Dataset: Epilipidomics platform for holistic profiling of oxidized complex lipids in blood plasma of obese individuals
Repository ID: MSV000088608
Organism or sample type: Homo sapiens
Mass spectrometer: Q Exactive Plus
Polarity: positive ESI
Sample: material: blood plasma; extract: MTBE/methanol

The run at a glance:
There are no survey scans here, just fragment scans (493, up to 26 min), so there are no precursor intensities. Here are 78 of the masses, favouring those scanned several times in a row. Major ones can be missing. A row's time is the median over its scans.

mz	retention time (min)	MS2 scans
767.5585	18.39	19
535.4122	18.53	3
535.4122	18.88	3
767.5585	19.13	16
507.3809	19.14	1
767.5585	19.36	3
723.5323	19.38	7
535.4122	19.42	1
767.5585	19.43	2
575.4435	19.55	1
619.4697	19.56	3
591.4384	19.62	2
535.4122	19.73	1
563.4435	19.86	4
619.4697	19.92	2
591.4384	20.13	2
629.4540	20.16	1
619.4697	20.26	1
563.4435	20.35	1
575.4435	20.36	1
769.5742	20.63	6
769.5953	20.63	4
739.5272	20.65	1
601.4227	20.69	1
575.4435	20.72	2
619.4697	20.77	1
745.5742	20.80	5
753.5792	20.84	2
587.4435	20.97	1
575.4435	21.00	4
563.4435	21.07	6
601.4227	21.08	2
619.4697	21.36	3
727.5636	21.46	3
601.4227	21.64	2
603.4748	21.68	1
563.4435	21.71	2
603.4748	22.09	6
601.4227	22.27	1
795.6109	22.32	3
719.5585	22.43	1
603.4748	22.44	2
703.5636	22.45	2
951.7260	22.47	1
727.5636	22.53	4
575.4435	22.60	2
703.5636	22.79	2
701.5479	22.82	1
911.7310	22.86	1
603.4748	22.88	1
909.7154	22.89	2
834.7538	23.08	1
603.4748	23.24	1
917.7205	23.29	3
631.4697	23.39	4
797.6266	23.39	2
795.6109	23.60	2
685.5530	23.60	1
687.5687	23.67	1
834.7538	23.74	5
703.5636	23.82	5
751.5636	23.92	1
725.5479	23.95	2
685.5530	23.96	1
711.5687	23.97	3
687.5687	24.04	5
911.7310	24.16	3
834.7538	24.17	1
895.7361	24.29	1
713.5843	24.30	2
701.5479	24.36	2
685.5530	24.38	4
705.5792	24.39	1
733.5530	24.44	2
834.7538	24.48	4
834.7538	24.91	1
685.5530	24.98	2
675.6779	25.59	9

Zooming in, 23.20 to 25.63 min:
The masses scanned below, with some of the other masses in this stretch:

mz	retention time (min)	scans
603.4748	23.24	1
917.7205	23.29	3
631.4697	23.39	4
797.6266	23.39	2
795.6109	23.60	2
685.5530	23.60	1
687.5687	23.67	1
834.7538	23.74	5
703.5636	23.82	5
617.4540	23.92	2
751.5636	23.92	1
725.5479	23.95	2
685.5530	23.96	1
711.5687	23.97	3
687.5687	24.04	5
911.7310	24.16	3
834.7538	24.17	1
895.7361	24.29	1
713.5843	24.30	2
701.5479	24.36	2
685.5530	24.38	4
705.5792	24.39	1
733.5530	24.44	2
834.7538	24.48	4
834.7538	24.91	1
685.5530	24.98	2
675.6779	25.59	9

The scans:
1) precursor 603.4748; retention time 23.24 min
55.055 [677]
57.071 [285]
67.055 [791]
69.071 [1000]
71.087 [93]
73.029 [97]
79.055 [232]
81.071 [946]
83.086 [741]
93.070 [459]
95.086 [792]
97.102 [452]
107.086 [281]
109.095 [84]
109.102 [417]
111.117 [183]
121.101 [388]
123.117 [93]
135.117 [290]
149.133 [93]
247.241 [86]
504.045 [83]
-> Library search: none. Candidate ion formulas, none certain: C34H68O6P+ 0.46. Fragments with one fitting formula: 149.133 C11H17+, 135.117 C10H15+, 123.117 C9H15+, 121.101 C9H13+, 111.117 C8H15+, 109.102 C8H13+, 107.086 C8H11+, 97.102 C7H13+, 95.086 C7H11+, 93.070 C7H9+, 83.086 C6H11+, 81.071 C6H9+, 79.055 C6H7+, 73.029 C3H5O2+, 69.071 C5H9+.

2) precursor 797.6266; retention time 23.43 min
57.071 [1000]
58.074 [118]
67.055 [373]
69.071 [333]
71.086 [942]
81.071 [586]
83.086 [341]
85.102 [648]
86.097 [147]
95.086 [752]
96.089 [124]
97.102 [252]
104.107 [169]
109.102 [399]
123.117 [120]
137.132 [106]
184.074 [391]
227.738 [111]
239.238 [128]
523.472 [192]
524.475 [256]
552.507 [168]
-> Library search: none. No formula scored well. Fragments with one fitting formula: 109.102 C8H13+, 104.107 C5H14NO+, 97.102 C7H13+, 95.086 C7H11+, 86.097 C5H12N+, 85.102 C6H13+, 83.086 C6H11+, 81.071 C6H9+. Often a marker: 104.107 (choline); isomers are possible.

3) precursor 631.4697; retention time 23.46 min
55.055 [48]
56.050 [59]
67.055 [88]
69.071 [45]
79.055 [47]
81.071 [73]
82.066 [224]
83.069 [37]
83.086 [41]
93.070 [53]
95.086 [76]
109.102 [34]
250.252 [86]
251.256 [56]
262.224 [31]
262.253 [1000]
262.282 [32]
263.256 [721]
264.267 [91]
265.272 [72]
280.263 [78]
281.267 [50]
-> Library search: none. No formula scored well. Fragments with one fitting formula: 95.086 C7H11+, 93.070 C7H9+, 82.066 C5H8N+.

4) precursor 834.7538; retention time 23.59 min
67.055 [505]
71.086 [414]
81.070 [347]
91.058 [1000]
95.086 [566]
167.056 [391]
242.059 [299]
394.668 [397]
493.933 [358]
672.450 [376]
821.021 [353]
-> Ion formula probably C52H100NO6+.

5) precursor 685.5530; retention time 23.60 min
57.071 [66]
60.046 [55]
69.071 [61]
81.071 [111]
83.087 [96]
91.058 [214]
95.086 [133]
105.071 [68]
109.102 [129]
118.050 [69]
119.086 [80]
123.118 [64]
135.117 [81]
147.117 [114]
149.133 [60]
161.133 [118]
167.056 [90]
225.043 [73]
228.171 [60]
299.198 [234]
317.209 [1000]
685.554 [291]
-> A weak lead: CE 18:3;O, C45H74O3, [M+Na]+.
Annotated peaks:
- 57.071 C4H9+
- 69.071 C5H9+
- 81.071 C6H9+
- 83.087 C6H11+
- 95.086 C7H11+
- 105.071 C8H9+
- 109.102 C8H13+
- 119.086 C9H11+
- 123.118 C9H15+
- 135.117 C10H15+
- 147.117 C11H15+
- 149.133 C11H17+
- 161.133 C12H17+
- 317.209 C18H30NaO3+
- 685.554 precursor

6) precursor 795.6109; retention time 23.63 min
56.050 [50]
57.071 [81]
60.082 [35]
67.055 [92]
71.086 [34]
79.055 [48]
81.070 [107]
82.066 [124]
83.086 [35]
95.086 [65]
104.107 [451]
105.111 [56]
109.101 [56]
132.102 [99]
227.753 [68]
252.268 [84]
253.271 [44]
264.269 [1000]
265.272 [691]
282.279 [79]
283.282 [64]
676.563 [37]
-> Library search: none. No formula scored well. Fragments with one fitting formula: 132.102 C6H14NO2+, 109.101 C8H13+, 104.107 C5H14NO+, 95.086 C7H11+, 82.066 C5H8N+, 81.070 C6H9+. Often a marker: 104.107 (choline); isomers are possible.

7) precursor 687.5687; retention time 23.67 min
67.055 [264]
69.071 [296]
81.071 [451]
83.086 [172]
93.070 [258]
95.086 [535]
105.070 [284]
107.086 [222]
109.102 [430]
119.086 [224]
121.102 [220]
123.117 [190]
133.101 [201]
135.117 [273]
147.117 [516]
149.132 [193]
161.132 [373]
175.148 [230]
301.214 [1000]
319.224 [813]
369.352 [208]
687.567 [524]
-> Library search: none. No formula scored well. Fragments with one fitting formula: 135.117 C10H15+, 123.117 C9H15+, 121.102 C9H13+, 119.086 C9H11+, 109.102 C8H13+, 107.086 C8H11+, 105.070 C8H9+, 95.086 C7H11+, 93.070 C7H9+, 83.086 C6H11+, 81.071 C6H9+.

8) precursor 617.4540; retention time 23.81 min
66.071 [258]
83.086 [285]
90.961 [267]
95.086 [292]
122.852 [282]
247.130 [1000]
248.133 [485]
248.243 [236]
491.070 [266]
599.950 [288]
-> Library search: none. No formula scored well. Fragments with one fitting formula: 95.086 C7H11+, 83.086 C6H11+.

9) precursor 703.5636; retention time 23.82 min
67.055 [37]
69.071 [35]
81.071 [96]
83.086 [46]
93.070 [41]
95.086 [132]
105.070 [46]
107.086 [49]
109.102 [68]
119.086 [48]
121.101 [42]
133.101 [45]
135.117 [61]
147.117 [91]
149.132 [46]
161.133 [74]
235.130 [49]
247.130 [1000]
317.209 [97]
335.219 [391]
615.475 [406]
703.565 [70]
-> Ion formula probably C45H76NaO4+.

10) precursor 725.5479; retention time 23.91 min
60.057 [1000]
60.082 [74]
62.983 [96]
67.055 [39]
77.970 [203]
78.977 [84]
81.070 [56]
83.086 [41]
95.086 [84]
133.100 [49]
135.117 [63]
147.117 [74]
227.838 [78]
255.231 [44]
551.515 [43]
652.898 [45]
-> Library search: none. No formula scored well. Fragments with one fitting formula: 95.086 C7H11+, 81.070 C6H9+.

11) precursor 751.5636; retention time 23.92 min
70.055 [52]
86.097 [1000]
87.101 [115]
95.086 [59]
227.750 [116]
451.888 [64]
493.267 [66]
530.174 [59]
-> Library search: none. No formula scored well. Fragments with one fitting formula: 95.086 C7H11+, 86.097 C5H12N+. Often a marker: 86.097 (leucine or isoleucine immonium); isomers are possible.

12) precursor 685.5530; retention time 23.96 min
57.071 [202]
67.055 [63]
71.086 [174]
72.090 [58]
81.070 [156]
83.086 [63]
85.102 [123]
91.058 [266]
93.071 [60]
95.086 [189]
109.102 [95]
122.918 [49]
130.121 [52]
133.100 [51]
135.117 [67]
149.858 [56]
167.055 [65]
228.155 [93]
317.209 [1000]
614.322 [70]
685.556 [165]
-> Ion C45H74NaO3+, likely [M+Na]+ of C45H74O3; structure open.

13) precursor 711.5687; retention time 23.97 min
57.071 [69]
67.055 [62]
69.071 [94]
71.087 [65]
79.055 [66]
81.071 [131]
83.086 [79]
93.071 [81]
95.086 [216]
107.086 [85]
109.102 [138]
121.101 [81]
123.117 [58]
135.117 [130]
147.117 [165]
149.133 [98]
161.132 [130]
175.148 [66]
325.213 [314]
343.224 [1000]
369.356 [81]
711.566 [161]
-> Ion formula probably C47H76NaO3+.

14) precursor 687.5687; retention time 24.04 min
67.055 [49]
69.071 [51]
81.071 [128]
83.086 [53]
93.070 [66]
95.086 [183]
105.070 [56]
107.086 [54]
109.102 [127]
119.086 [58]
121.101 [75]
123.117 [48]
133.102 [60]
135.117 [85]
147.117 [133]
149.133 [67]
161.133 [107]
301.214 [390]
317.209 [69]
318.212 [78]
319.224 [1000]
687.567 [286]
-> Ion formula probably C45H76NaO3+.

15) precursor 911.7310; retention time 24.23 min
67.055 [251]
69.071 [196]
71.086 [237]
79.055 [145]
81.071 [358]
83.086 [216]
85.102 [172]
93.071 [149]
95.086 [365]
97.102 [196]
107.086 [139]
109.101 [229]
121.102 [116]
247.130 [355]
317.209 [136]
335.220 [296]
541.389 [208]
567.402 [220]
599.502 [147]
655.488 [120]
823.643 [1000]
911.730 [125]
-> Ion formula probably C55H100NaO8+.
Annotated peaks:
- 67.055 C5H7+
- 69.071 C5H9+
- 71.086 C5H11+
- 79.055 C6H7+
- 81.071 C6H9+
- 83.086 C6H11+
- 85.102 C6H13+
- 93.071 C7H9+
- 95.086 C7H11+
- 97.102 C7H13+
- 107.086 C8H11+
- 109.101 C8H13+
- 121.102 C9H13+
- 317.209 C18H30NaO3+
- 335.220 C18H32NaO4+
- 541.389 C32H54NaO5+
- 599.502 C37H68NaO4+
- 823.643 C50H88NaO7+ loss of C5H12O
- 911.730 precursor

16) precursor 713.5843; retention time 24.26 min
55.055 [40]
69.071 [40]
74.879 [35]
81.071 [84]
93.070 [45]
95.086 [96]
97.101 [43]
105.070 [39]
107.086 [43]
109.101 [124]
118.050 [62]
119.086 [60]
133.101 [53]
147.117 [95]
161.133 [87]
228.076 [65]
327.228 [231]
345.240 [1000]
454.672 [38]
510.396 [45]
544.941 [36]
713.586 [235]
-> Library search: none. No formula scored well. Fragments with one fitting formula: 161.133 C12H17+, 133.101 C10H13+, 119.086 C9H11+, 118.050 C4H8NO3+, 109.101 C8H13+, 95.086 C7H11+, 81.071 C6H9+.

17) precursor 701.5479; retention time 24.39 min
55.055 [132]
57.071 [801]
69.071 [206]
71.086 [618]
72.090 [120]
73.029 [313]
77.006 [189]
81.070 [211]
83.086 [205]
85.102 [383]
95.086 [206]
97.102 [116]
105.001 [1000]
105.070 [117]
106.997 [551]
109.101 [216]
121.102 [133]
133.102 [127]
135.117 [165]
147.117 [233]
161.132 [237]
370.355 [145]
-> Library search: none. No formula scored well. Fragments with one fitting formula: 147.117 C11H15+, 135.117 C10H15+, 133.102 C10H13+, 121.102 C9H13+, 109.101 C8H13+, 105.070 C8H9+, 97.102 C7H13+, 95.086 C7H11+, 85.102 C6H13+, 83.086 C6H11+, 81.070 C6H9+, 73.029 C3H5O2+.

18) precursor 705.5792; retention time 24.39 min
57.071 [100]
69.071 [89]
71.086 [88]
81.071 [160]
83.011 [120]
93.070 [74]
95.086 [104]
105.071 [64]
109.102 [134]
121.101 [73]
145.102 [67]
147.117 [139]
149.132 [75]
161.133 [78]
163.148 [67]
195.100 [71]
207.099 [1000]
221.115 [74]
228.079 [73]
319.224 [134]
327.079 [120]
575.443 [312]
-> Ion formula probably C45H78NaO4+. This ion alone may not settle the call.
Annotated peaks:
- 57.071 C4H9+
- 69.071 C5H9+
- 71.086 C5H11+
- 81.071 C6H9+
- 83.011 C2H4NaO2+
- 93.070 C7H9+
- 95.086 C7H11+
- 105.071 C8H9+
- 109.102 C8H13+
- 121.101 C9H13+
- 145.102 C11H13+
- 147.117 C11H15+
- 149.132 C11H17+
- 161.133 C12H17+
- 195.100 C9H16NaO3+
- 207.099 C10H16NaO3+
- 221.115 C11H18NaO3+

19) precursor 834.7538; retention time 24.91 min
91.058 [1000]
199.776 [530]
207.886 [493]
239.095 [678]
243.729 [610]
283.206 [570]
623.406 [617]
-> Composition C52H100NO6+; not identified further. A better scan would help confirm this. Much of the strong signal is not assigned to this ion.

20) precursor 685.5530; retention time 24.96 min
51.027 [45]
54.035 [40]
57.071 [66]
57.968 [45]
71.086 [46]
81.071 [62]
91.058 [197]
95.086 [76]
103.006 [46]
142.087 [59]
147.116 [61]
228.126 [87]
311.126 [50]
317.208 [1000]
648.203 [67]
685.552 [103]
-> Ion formula probably C45H74NaO3+. A better scan would help confirm this.

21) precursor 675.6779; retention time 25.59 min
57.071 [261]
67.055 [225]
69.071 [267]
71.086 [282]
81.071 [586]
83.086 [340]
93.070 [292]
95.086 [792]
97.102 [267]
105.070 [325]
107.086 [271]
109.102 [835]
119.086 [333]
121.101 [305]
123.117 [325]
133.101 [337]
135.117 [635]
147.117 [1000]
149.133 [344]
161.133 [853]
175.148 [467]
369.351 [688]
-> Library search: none. No formula scored well. Fragments with one fitting formula: 149.133 C11H17+, 123.117 C9H15+, 121.101 C9H13+, 119.086 C9H11+, 109.102 C8H13+, 107.086 C8H11+, 105.070 C8H9+, 97.102 C7H13+, 95.086 C7H11+, 93.070 C7H9+, 83.086 C6H11+, 81.071 C6H9+.

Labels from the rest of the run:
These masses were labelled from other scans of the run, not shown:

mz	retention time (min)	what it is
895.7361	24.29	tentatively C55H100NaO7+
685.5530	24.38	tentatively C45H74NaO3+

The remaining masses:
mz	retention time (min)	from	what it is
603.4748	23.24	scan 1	no label
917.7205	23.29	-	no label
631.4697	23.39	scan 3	no label
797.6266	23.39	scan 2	no label
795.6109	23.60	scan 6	no label
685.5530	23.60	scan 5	tentatively CE 18:3;O, C45H74O3 [M+Na]+
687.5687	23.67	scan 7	no label
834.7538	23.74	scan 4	tentatively C52H100NO6+
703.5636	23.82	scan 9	tentatively C45H76NaO4+
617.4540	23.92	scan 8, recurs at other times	no label (perhaps background, or a peak's tail)
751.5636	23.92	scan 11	no label
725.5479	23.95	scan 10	no label
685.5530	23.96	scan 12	probably C45H74O3 [M+Na]+
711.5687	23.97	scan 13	tentatively C47H76NaO3+
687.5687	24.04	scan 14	tentatively C45H76NaO3+
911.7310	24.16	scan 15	tentatively C55H100NaO8+
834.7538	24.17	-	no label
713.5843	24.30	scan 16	no label
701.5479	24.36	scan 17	no label
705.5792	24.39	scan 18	tentatively C45H78NaO4+
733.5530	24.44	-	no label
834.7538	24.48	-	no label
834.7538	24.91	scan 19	probably C52H100NO6+ (the spectrum may be mixed)
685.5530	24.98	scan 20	tentatively C45H74NaO3+
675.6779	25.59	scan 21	no label